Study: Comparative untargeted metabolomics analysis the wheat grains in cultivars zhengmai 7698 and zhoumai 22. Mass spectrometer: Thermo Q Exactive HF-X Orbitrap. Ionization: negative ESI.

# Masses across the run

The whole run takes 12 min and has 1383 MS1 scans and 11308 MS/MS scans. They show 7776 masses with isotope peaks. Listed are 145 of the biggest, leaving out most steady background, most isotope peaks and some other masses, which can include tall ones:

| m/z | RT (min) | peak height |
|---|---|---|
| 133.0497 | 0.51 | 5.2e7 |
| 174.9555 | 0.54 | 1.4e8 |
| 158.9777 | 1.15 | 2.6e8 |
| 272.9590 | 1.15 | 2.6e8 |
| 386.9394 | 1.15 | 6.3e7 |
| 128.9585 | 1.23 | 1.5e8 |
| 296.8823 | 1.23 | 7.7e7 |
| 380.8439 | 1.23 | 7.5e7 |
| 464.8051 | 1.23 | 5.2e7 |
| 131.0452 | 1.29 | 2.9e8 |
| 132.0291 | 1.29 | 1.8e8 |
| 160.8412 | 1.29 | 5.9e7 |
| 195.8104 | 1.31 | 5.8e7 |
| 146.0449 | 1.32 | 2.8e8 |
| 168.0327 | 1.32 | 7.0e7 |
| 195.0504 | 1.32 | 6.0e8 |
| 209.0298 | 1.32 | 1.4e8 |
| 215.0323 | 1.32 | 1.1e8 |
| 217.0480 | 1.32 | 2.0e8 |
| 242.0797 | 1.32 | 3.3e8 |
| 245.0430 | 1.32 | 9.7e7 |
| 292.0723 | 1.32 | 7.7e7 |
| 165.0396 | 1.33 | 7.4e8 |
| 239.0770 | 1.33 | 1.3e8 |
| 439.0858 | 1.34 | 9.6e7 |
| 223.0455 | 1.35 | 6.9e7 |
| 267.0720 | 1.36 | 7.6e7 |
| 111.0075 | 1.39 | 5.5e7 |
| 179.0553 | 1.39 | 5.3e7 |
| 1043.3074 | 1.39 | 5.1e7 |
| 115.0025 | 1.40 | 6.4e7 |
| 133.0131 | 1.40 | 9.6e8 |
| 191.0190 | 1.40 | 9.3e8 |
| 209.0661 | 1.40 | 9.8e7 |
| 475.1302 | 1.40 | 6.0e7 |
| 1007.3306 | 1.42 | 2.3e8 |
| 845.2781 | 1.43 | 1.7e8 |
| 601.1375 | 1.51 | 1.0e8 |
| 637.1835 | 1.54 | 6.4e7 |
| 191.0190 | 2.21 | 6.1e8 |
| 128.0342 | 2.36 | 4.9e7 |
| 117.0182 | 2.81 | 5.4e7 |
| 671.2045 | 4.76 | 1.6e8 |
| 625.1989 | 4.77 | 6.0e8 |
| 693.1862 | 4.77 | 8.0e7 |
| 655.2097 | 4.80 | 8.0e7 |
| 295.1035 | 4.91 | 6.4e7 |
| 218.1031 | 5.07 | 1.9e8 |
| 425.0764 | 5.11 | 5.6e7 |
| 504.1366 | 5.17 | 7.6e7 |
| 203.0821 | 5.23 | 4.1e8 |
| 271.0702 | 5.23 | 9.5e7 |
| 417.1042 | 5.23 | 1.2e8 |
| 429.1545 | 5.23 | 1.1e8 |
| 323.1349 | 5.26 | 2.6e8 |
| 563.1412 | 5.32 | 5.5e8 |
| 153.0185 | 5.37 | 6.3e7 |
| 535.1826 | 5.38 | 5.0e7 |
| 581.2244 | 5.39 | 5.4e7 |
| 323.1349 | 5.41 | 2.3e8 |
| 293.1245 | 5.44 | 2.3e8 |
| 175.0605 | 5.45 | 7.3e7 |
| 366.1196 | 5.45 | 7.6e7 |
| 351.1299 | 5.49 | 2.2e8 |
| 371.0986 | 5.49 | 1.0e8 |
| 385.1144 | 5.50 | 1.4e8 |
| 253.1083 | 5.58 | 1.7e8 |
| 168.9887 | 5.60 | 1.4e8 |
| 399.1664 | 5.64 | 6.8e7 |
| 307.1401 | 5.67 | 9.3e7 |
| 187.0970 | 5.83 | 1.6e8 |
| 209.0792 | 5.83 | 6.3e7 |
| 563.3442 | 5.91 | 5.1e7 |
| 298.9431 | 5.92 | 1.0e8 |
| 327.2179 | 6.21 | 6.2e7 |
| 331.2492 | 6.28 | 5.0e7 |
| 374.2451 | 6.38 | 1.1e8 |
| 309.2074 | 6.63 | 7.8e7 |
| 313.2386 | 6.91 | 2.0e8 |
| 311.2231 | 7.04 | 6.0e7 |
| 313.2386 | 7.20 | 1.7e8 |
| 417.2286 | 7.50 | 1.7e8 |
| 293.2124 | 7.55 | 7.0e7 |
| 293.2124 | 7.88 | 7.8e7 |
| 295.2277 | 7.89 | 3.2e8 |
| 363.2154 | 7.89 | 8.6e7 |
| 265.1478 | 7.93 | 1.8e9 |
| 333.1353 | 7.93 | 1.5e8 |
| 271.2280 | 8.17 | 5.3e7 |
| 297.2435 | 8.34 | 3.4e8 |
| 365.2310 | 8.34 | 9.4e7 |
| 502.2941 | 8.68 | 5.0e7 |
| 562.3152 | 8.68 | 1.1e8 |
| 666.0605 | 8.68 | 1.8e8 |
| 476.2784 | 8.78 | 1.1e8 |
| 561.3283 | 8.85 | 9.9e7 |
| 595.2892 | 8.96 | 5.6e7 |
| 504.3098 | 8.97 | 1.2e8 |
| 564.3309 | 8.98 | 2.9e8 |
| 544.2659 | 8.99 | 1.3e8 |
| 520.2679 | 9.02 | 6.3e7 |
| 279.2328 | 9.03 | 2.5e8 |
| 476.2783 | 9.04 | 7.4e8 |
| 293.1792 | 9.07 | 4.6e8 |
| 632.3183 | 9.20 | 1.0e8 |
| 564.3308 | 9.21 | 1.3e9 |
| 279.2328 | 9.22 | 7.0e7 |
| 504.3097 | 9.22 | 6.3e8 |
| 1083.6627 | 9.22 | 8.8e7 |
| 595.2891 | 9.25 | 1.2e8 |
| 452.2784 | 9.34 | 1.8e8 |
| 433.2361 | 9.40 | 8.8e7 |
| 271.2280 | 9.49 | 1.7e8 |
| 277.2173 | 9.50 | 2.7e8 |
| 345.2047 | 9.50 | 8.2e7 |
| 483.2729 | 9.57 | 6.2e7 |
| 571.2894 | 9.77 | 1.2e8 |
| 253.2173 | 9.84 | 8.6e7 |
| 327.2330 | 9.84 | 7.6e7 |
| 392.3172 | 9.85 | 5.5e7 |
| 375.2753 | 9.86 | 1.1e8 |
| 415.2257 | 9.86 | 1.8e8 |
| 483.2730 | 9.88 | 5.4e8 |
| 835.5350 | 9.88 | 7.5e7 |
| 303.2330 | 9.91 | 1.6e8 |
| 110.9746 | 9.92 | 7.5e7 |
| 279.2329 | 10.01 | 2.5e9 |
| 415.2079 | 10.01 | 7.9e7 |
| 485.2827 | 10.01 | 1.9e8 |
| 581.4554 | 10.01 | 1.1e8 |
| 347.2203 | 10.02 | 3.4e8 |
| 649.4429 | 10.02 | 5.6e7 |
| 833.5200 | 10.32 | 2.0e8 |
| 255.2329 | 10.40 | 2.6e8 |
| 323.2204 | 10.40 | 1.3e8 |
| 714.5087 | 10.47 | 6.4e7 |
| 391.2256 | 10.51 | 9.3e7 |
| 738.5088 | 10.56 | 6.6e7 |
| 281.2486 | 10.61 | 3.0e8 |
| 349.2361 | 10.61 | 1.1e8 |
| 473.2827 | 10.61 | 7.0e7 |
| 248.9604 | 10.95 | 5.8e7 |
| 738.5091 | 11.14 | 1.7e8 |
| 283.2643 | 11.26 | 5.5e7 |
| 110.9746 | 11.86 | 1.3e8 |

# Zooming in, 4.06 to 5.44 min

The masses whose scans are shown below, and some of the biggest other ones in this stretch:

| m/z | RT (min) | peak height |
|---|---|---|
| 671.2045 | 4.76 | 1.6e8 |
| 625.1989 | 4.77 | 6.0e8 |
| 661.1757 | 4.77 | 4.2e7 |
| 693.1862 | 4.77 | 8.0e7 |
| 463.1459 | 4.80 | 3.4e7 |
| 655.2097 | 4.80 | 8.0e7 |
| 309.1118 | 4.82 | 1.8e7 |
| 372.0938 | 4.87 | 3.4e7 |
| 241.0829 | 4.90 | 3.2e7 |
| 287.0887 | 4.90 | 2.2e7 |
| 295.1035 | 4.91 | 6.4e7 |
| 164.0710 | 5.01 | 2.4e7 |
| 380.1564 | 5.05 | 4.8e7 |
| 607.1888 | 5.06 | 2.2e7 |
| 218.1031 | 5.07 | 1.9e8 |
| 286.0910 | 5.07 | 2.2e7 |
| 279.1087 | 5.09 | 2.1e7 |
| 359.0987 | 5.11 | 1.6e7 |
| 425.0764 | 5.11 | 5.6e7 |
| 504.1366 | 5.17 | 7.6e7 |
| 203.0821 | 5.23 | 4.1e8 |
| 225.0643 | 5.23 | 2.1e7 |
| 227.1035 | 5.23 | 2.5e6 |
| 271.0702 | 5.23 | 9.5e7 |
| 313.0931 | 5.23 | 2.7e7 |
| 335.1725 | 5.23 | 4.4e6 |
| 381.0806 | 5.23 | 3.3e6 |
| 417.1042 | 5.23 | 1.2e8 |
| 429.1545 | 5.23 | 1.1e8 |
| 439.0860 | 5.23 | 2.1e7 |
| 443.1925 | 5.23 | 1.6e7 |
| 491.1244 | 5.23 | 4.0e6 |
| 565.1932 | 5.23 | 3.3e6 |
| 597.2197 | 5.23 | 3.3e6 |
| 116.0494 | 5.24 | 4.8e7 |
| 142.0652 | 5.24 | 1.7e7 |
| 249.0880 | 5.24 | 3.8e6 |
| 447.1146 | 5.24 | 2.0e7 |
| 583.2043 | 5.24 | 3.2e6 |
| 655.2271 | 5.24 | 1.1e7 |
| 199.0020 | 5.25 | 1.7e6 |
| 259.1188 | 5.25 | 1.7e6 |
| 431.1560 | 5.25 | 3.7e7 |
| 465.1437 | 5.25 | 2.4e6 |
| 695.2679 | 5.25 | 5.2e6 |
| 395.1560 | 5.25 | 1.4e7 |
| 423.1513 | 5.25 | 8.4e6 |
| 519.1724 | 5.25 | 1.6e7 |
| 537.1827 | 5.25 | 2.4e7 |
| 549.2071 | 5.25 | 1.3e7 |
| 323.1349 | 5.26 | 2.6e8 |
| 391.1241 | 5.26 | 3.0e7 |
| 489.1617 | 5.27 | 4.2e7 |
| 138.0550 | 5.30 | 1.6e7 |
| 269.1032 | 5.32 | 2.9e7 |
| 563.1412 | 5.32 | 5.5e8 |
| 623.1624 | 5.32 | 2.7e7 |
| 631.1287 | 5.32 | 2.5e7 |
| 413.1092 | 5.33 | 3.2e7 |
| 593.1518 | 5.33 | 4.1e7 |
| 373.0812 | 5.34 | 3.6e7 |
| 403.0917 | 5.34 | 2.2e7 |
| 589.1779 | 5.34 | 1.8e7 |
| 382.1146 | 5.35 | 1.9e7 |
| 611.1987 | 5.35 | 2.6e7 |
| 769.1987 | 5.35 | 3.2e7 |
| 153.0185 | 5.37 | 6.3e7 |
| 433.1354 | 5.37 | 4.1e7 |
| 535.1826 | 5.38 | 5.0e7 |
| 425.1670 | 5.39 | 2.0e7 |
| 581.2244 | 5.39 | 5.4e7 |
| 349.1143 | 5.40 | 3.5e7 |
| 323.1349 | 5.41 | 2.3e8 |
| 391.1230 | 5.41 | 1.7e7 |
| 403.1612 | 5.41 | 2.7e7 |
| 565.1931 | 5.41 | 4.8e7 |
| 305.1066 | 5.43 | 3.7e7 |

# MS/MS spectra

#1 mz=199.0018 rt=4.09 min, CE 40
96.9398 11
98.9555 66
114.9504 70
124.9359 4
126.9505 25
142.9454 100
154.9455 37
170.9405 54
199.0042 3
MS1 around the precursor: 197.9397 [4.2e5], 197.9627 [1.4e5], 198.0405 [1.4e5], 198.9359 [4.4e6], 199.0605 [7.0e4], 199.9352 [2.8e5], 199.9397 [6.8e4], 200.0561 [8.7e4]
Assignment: Reads as inorganic or metal-containing ion. Estimated probability 0.80. The spectrum may be mixed.

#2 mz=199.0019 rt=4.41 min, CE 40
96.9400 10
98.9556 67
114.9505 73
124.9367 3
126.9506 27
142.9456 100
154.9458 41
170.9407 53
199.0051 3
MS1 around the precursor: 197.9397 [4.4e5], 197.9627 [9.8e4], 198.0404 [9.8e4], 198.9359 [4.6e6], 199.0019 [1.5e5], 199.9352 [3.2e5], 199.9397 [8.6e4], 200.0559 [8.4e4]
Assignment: Reads as inorganic or metal-containing ion. Estimated probability 0.80. The spectrum may be mixed.

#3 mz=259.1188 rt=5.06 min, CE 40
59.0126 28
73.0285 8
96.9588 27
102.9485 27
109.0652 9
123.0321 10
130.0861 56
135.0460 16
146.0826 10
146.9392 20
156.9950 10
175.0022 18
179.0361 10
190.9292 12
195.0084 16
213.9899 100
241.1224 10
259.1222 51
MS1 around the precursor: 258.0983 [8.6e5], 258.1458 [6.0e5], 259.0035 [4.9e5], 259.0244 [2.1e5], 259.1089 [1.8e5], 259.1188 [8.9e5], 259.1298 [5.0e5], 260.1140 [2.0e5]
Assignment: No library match. No formula scored well. The spectrum may be mixed.

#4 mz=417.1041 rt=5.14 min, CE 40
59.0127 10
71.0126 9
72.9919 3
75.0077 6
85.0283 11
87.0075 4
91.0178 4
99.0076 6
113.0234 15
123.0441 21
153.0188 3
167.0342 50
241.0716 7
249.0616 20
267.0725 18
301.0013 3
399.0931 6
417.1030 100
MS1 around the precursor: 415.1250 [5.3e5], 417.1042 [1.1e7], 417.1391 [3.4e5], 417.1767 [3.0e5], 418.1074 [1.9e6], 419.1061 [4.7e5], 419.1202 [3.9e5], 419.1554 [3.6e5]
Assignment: Ion formula C17H21O12-; adduct and structure open. Estimated probability 1.00.
Peak formulas, by exact mass:
- 59.0127: C2H3O2-
- 71.0126: C3H3O2-
- 72.9919: C2HO3-
- 75.0077: C2H3O3-
- 85.0283: C4H5O2-
- 87.0075: C3H3O3-
- 99.0076: C4H3O3-
- 113.0234: C5H5O3-
- 123.0441: C7H7O2-
- 153.0188: C7H5O4-
- 167.0342: C8H7O4-
- 417.1030: C17H21O12- precursor

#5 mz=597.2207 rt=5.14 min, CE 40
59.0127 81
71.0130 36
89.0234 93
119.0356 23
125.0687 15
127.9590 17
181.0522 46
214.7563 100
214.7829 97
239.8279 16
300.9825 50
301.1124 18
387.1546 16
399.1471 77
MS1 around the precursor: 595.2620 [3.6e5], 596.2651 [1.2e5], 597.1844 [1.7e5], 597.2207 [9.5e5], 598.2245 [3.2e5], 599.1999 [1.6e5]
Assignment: Likely formula C28H38O14 ([M-H]-, ion C28H37O14-). A better scan would help confirm this. Estimated probability 0.92.
Chance of each structure for C28H38O14 [M-H]-:
- COc1cc(C2OCC(C(OC3OC(CO)C(O)C(O)C3O)c3cc(OC)c(O)c(OC)c3)C2CO)cc(OC)c1O (in silico) 0.08
- COc1cc(C(O)C2COC(c3cc(OC)c(O)c(OC)c3)C2COC2OC(CO)C(O)C(O)C2O)cc(OC)c1O (in silico) 0.06
- ligraminol B, COc1cc(C2OC(c3cc(OC)c(O)c(OC)c3)C(COC3OC(CO)C(O)C(O)C3O)C2CO)cc(OC)c1O 0.03
- not listed 0.83
Peak formulas, by exact mass:
- 59.0127: C2H3O2-
- 71.0130: C3H3O2-
- 89.0234: C3H5O3-
- 301.1124: C10H21O10-
- 399.1471: C15H27O12-

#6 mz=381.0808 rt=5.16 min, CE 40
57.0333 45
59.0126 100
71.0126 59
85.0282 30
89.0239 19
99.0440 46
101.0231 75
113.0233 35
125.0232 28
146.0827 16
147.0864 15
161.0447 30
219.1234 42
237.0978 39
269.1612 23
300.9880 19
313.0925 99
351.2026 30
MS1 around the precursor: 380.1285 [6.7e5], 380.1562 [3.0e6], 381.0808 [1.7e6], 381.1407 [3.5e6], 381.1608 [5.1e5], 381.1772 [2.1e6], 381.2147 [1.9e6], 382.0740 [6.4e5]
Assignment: Ion formula probably C15H18NaO10-. Another ion of the same compound would help confirm this. Estimated probability 0.78. The spectrum may be mixed.
Peak formulas, by exact mass:
- 57.0333: C3H5O-
- 59.0126: C2H3O2-
- 71.0126: C3H3O2-
- 85.0282: C4H5O2-
- 89.0239: C3H5O3-
- 99.0440: C5H7O2-
- 101.0231: C4H5O3-
- 113.0233: C5H5O3-
- 125.0232: C6H5O3-
- 161.0447: C6H9O5-

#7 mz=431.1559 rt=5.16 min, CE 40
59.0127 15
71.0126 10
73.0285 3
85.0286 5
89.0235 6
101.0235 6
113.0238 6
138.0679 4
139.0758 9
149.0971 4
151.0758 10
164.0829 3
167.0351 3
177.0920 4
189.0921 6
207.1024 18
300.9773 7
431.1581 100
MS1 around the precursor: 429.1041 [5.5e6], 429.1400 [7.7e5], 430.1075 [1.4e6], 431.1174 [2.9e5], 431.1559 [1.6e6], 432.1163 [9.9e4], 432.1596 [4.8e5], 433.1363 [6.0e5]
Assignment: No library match. No formula scored well.

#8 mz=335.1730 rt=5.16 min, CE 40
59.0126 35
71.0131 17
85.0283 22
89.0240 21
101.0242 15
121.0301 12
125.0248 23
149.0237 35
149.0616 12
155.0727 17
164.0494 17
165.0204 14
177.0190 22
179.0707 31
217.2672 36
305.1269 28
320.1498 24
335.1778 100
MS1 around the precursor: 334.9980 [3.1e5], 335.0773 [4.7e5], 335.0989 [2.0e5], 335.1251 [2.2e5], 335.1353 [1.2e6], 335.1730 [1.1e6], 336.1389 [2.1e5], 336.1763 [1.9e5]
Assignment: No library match. No formula scored well. The spectrum may be mixed.

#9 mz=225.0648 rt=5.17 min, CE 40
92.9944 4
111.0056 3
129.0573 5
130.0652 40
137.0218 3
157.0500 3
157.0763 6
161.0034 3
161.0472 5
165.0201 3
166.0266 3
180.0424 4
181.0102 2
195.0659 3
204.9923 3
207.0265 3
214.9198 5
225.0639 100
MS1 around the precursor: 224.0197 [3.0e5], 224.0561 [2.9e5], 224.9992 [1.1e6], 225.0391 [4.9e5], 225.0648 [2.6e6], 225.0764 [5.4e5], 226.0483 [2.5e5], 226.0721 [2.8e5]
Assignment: Likely Tryptophan, NC(Cc1c[nH]c2ccccc12)C(=O)O (C11H12N2O2, [M+Na-2H]-). Another ion of the same compound would help confirm this. Estimated probability 0.86.
Peak formulas, by exact mass:
- 92.9944: C3H2NaO2-
- 129.0573: C9H7N-•
- 130.0652: C9H8N- (piece *Cc1c[nH]c2ccccc12)
- 157.0763: C10H9N2- (piece *C(N)Cc1c[nH]c2ccccc12)
- 161.0472: C9H7NO2-•
- 166.0266: C9H5NNaO- (C2H5NO lost)
- 180.0424: C10H7NNaO- (CH3NO lost)
- 225.0639: C11H10N2NaO2- precursor

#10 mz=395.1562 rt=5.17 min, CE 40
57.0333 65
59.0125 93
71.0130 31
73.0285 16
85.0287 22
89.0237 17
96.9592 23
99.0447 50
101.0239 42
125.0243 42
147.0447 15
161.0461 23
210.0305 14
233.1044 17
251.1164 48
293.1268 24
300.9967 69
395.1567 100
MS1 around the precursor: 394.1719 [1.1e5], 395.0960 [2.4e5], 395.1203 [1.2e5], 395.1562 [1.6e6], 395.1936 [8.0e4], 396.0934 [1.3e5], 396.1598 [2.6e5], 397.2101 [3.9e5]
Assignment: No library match. No formula scored well.

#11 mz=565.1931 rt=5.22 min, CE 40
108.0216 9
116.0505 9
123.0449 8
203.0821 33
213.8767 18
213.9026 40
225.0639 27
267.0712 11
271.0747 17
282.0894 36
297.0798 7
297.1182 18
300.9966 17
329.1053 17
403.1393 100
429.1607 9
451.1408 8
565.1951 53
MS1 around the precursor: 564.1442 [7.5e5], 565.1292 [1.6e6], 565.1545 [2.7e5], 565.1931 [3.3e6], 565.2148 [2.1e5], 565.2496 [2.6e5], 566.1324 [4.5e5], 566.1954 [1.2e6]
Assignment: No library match. No formula scored well.

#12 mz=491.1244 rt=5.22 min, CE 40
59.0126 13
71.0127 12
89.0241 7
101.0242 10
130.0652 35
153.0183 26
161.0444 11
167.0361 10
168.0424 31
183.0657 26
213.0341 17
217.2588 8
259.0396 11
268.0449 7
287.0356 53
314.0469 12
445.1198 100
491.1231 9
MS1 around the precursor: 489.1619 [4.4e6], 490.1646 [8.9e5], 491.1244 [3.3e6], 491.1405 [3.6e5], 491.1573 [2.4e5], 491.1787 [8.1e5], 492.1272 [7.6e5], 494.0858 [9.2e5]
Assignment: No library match. No formula scored well.

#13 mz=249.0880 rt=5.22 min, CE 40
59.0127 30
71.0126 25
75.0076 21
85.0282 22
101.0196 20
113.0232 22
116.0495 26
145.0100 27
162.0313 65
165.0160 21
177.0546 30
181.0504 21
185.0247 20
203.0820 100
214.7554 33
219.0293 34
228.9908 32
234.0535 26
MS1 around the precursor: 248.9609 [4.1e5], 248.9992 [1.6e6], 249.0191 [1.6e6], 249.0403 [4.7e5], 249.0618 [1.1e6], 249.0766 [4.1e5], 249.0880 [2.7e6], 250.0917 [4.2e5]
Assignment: Appears at about the same time as scan 9, and the two masses fit one molecule, C11H12N2O2, as [M+Na-2H]- there and [M+HCOO]- here. That would make the ion C12H13N2O4-.

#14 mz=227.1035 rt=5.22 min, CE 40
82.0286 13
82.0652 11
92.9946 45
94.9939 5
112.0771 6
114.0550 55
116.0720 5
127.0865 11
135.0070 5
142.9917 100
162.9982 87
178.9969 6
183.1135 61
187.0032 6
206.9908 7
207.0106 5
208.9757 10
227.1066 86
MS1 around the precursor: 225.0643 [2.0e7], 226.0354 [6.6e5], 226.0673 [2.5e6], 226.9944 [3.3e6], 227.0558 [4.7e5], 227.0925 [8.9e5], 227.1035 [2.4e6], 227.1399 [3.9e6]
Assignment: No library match. No formula scored well. Losses from the precursor: CO2 to 183.1135. The spectrum may be mixed.

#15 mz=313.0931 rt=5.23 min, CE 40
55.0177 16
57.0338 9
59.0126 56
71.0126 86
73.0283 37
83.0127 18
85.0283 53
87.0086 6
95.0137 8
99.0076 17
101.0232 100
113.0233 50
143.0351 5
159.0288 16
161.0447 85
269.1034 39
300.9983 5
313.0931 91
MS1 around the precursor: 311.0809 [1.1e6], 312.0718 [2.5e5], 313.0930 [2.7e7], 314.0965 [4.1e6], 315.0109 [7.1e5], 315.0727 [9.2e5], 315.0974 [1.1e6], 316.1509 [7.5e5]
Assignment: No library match. No formula scored well.

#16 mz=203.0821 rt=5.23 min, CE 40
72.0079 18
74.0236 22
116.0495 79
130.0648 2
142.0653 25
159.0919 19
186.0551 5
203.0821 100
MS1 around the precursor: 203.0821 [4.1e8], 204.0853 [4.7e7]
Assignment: Elutes with scan 9, and the two masses fit one molecule, C11H12N2O2, as [M+Na-2H]- there and [M-H]- here. Level 2: Tryptophan | C11H12N2O2 | [M-H]- | NC(Cc1c[nH]c2ccccc12)C(=O)O.
Peak formulas, by exact mass:
- 72.0079: C2H2NO2-
- 74.0236: C2H4NO2- glycinate
- 116.0495: C8H6N- (piece *c1c[nH]c2ccccc12)
- 130.0648: C9H8N- (piece *Cc1c[nH]c2ccccc12)
- 142.0653: C10H8N- (CH3NO2 lost)
- 159.0919: C10H11N2- (CO2 lost)
- 186.0551: C11H8NO2- (NH3 lost)
- 203.0821: C11H11N2O2- precursor

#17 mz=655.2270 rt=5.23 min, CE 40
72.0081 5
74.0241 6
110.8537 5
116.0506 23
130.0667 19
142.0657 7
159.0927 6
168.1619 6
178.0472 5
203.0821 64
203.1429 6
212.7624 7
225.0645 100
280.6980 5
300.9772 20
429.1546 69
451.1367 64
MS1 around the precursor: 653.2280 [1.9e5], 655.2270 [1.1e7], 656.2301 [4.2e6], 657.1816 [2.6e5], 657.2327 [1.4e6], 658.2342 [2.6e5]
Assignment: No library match. No formula scored well.

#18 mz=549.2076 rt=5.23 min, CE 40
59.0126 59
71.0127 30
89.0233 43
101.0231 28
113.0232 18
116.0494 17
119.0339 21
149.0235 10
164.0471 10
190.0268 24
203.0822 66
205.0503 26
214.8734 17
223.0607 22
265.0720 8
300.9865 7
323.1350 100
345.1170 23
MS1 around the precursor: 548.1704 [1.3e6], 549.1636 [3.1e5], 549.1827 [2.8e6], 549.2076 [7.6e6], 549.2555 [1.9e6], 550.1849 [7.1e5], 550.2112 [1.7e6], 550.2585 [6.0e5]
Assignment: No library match. No formula scored well.

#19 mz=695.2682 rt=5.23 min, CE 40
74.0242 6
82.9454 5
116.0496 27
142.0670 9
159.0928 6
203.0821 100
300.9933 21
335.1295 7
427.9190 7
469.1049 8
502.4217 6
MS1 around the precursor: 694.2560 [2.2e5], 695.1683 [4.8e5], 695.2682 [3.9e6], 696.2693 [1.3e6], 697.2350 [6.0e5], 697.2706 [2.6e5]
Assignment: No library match. No formula scored well.

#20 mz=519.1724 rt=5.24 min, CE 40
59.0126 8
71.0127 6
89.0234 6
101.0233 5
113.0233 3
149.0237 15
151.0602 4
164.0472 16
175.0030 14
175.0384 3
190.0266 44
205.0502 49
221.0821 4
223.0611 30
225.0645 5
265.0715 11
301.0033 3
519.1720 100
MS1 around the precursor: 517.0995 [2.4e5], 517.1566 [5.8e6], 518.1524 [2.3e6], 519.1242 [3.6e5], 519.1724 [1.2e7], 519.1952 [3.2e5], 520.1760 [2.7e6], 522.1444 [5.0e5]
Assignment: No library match. No formula scored well.

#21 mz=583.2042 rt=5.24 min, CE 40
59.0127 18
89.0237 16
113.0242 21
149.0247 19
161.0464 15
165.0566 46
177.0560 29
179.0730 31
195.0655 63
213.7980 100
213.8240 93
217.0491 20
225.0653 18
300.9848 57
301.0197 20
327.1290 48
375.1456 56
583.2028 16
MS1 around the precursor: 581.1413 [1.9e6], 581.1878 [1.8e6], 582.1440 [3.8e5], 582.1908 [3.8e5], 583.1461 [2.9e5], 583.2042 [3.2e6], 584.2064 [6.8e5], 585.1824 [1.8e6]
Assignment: Ion formula C27H35O14-; adduct and structure open. A better scan would help confirm this.

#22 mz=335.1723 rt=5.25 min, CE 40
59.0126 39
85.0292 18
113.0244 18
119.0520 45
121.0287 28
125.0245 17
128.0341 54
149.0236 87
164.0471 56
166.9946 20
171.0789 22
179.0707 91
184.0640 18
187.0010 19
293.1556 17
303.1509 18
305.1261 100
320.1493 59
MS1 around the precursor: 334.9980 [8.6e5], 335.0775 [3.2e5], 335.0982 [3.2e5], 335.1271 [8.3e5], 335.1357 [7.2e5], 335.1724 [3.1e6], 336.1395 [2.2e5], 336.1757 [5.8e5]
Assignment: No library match. No formula scored well.

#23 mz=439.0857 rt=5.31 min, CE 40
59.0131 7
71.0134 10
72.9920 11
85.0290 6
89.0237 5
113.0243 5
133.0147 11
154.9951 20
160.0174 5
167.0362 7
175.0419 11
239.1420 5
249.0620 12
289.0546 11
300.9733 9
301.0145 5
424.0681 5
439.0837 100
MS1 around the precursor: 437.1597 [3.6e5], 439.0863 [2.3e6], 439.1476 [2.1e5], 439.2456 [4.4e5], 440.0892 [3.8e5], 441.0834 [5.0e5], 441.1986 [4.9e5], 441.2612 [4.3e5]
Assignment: Ion formula C17H20NaO12-; adduct and structure open. Another ion of the same compound would help confirm this. Estimated probability 0.98.
Peak formulas, by exact mass:
- 59.0131: C2H3O2-
- 71.0134: C3H3O2-
- 72.9920: C2HO3-
- 85.0290: C4H5O2-
- 89.0237: C3H5O3-
- 113.0243: C5H5O3-
- 154.9951: C4H4NaO5-
- 289.0546: C11H13O9-
- 439.0837: C17H20NaO12- precursor

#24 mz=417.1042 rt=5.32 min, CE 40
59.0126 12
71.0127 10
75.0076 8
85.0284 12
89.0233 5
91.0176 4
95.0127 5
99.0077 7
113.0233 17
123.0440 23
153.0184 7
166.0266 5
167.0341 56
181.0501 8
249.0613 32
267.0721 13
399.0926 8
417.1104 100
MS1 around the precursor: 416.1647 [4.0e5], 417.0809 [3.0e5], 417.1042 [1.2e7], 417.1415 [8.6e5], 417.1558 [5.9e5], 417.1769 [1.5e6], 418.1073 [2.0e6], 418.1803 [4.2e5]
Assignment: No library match. Ranked ion formulas (unconfirmed): C18H17N4O8-, score 0.09.

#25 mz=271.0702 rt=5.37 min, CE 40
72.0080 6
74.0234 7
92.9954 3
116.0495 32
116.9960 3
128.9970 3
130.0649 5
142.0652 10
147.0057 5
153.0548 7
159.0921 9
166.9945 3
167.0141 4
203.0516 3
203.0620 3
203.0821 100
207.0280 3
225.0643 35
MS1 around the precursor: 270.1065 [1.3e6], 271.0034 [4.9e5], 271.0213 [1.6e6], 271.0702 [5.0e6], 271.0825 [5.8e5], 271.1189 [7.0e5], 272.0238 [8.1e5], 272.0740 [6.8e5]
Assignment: This mass peaks at the same time as that of scan 9, and the two masses fit one molecule, C11H12N2O2, as [M+Na-2H]- there and [M-H+HCOONa]- here. That would make the ion C12H12N2NaO4-.
Peak formulas, by exact mass:
- 72.0080: C2H2NO2-
- 74.0234: C2H4NO2-
- 116.0495: C8H6N-
- 130.0649: C9H8N-
- 142.0652: C10H8N-
- 147.0057: C6H4NaO3-
- 153.0548: C8H9O3-
- 159.0921: C10H11N2-
- 203.0821: C11H11N2O2- (CHNaO2 lost)

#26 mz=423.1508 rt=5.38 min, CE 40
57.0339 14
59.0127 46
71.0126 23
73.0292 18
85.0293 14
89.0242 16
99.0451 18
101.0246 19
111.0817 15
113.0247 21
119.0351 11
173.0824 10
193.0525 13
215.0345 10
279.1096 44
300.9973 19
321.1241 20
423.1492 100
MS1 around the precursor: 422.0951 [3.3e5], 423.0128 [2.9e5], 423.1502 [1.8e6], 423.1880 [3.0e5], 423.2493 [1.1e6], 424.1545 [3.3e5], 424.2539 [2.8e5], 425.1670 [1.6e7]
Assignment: Ion formula C17H27O12-; adduct and structure open. Estimated probability 0.99.
Peak formulas, by exact mass:
- 57.0339: C3H5O-
- 59.0127: C2H3O2-
- 71.0126: C3H3O2-
- 73.0292: C3H5O2-
- 85.0293: C4H5O2-
- 89.0242: C3H5O3-
- 99.0451: C5H7O2-
- 101.0246: C4H5O3-
- 111.0817: C7H11O-
- 119.0351: C4H7O4-
- 215.0345: C12H7O4-
- 423.1492: C17H27O12- precursor

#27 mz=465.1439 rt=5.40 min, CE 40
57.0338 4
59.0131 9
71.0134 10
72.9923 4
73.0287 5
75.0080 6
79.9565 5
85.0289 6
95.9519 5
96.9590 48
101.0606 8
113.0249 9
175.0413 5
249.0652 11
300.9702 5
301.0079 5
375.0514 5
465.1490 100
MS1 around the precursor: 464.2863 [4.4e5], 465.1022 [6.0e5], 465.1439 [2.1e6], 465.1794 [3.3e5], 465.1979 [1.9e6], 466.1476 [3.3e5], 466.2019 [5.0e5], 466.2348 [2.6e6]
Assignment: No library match. No formula scored well. The spectrum may be mixed.

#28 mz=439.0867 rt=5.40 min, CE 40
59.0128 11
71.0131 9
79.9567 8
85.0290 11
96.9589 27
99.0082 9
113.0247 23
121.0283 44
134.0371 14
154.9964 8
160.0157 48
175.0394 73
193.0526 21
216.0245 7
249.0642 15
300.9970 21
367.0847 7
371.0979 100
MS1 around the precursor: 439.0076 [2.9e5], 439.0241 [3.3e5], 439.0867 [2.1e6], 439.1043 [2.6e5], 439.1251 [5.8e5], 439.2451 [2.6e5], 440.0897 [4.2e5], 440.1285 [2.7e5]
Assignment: Ion formula probably C17H20NaO12-. Another ion of the same compound would help confirm this. Estimated probability 0.87.
Peak formulas, by exact mass:
- 59.0128: C2H3O2-
- 71.0131: C3H3O2-
- 85.0290: C4H5O2-
- 99.0082: C4H3O3-
- 113.0247: C5H5O3-
- 121.0283: C7H5O2-
- 134.0371: C8H6O2-•
- 175.0394: C10H7O3-

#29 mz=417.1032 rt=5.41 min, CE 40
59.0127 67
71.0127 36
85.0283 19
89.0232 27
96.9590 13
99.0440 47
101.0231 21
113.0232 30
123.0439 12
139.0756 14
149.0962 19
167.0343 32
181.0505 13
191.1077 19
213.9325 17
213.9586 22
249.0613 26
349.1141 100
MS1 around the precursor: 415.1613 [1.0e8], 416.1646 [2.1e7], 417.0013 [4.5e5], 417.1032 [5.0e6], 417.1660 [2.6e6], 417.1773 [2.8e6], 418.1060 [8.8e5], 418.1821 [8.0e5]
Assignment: Ion formula C17H21O12-; adduct and structure open. A better scan would help confirm this. Estimated probability 0.98. The spectrum may be mixed.
Peak formulas, by exact mass:
- 59.0127: C2H3O2-
- 71.0127: C3H3O2-
- 85.0283: C4H5O2-
- 89.0232: C3H5O3-
- 99.0440: C5H7O2-
- 101.0231: C4H5O3-
- 113.0232: C5H5O3-
- 123.0439: C7H7O2-
- 139.0756: C8H11O2-
- 149.0962: C10H13O-
- 167.0343: C8H7O4-
- 181.0505: C9H9O4-

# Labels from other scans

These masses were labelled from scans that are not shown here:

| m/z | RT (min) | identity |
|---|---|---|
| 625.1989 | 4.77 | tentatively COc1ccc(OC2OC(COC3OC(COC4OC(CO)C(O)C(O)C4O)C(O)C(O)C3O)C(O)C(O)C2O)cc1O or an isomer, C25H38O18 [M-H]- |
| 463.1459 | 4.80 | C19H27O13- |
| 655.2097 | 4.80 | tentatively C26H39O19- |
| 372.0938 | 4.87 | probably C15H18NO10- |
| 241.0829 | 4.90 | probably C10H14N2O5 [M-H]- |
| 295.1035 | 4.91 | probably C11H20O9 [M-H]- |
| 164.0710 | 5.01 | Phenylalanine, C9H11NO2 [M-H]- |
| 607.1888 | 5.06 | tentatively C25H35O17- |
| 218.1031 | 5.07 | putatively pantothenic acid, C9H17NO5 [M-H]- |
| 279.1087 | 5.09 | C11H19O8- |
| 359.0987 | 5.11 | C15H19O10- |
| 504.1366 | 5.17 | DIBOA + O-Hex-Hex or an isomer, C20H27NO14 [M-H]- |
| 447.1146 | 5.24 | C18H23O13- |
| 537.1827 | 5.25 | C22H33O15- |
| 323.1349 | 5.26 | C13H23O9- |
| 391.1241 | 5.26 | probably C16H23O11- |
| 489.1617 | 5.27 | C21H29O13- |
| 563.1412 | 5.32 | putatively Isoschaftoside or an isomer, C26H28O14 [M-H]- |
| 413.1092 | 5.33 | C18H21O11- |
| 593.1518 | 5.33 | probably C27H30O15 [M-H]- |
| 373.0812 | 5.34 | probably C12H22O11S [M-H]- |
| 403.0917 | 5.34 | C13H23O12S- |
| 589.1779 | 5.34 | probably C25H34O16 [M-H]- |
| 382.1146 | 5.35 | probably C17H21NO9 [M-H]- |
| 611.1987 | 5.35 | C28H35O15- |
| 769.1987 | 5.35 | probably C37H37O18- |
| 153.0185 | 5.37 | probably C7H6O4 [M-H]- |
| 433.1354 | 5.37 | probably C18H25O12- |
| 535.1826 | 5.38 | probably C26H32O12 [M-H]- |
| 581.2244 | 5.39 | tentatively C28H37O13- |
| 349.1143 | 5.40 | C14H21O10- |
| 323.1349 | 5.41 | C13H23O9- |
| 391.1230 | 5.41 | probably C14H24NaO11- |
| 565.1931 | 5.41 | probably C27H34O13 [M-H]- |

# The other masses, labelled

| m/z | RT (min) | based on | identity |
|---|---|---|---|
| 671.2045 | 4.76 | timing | probably [M+HCOO]- of the molecule that gives 625.1989 (C25H38O18) |
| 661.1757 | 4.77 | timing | probably [M+Cl]- of the molecule that gives 625.1989 (C25H38O18) |
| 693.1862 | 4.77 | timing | probably [M-H+HCOONa]- of the molecule that gives 625.1989 (C25H38O18) |
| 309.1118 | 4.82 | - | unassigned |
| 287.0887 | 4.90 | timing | probably [M+HCOO]- of the molecule that gives 241.0829 (C10H14N2O5) |
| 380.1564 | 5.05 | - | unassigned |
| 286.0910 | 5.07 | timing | probably [M-H+HCOONa]- of the molecule that gives 218.1031 (putatively pantothenic acid) |
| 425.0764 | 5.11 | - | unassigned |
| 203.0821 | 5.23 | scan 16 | putatively Tryptophan, C11H12N2O2 [M-H]- |
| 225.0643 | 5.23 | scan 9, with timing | probably [M+Na-2H]- of the molecule that gives 203.0821 (putatively Tryptophan) |
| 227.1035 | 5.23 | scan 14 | unassigned |
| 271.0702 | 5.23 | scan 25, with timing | probably [M-H+HCOONa]- of the molecule that gives 203.0821 (putatively Tryptophan) |
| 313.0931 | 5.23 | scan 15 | unassigned |
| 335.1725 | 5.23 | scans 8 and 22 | unassigned |
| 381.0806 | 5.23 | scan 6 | tentatively C15H18NaO10- (the spectrum may be mixed) |
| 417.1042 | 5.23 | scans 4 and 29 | C17H21O12- |
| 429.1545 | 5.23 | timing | probably [2M+Na-2H]- of the molecule that gives 203.0821 (putatively Tryptophan) |
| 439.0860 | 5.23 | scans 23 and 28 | probably C17H20NaO12- |
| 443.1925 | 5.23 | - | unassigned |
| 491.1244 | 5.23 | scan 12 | unassigned |
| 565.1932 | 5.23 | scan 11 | unassigned |
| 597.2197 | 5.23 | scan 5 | probably C28H38O14 [M-H]- |
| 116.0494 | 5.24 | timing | probably an in-source fragment of the molecule that gives 203.0821 (putatively Tryptophan) |
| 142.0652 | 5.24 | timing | probably an in-source fragment of the molecule that gives 203.0821 (putatively Tryptophan) |
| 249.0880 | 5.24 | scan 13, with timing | probably [M+HCOO]- of the molecule that gives 203.0821 (putatively Tryptophan) |
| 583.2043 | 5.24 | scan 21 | probably C27H35O14- |
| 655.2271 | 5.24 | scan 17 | unassigned |
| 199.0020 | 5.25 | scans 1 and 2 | probably an inorganic or metal-containing ion |
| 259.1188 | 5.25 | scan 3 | unassigned |
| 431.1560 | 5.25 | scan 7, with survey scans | probably an isotope peak of 429.1545 |
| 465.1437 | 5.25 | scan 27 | unassigned |
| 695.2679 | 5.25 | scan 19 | unassigned |
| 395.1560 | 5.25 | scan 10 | unassigned |
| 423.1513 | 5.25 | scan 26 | C17H27O12- |
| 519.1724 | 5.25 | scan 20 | unassigned |
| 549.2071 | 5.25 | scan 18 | unassigned |
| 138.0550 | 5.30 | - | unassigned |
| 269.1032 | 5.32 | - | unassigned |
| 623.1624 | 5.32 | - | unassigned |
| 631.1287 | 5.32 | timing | probably [M-H+HCOONa]- of the molecule that gives 563.1412 (putatively Isoschaftoside or an isomer) |
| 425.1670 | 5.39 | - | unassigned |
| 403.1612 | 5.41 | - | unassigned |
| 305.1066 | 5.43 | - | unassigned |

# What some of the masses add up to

- At 4.77 min, 4 masses probably come from one molecule, tentatively COc1ccc(OC2OC(COC3OC(COC4OC(CO)C(O)C(O)C4O)C(O)C(O)C3O)C(O)C(O)C2O)cc1O or an isomer (C25H38O18): 625.1989 [M-H]-, 671.2045 [M+HCOO]-, 661.1757 [M+Cl]- and 693.1862 [M-H+HCOONa]-.
- At 4.90 min, 2 masses probably come from one molecule, C10H14N2O5: 241.0829 [M-H]- and 287.0887 [M+HCOO]-.
- At 5.07 min, 2 masses probably come from one molecule, putatively pantothenic acid (C9H17NO5): 218.1031 [M-H]- and 286.0910 [M-H+HCOONa]-.
- At 5.23 min, 7 masses probably come from one molecule, putatively Tryptophan (C11H12N2O2): 203.0821 [M-H]-, 249.0880 [M+HCOO]-, 225.0643 [M+Na-2H]-, 271.0702 [M-H+HCOONa]-, 429.1545 [2M+Na-2H]-, 116.0494 fragment and 142.0652 fragment.
- At 5.32 min, 2 masses probably come from one molecule, putatively Isoschaftoside or an isomer (C26H28O14): 563.1412 [M-H]- and 631.1287 [M-H+HCOONa]-.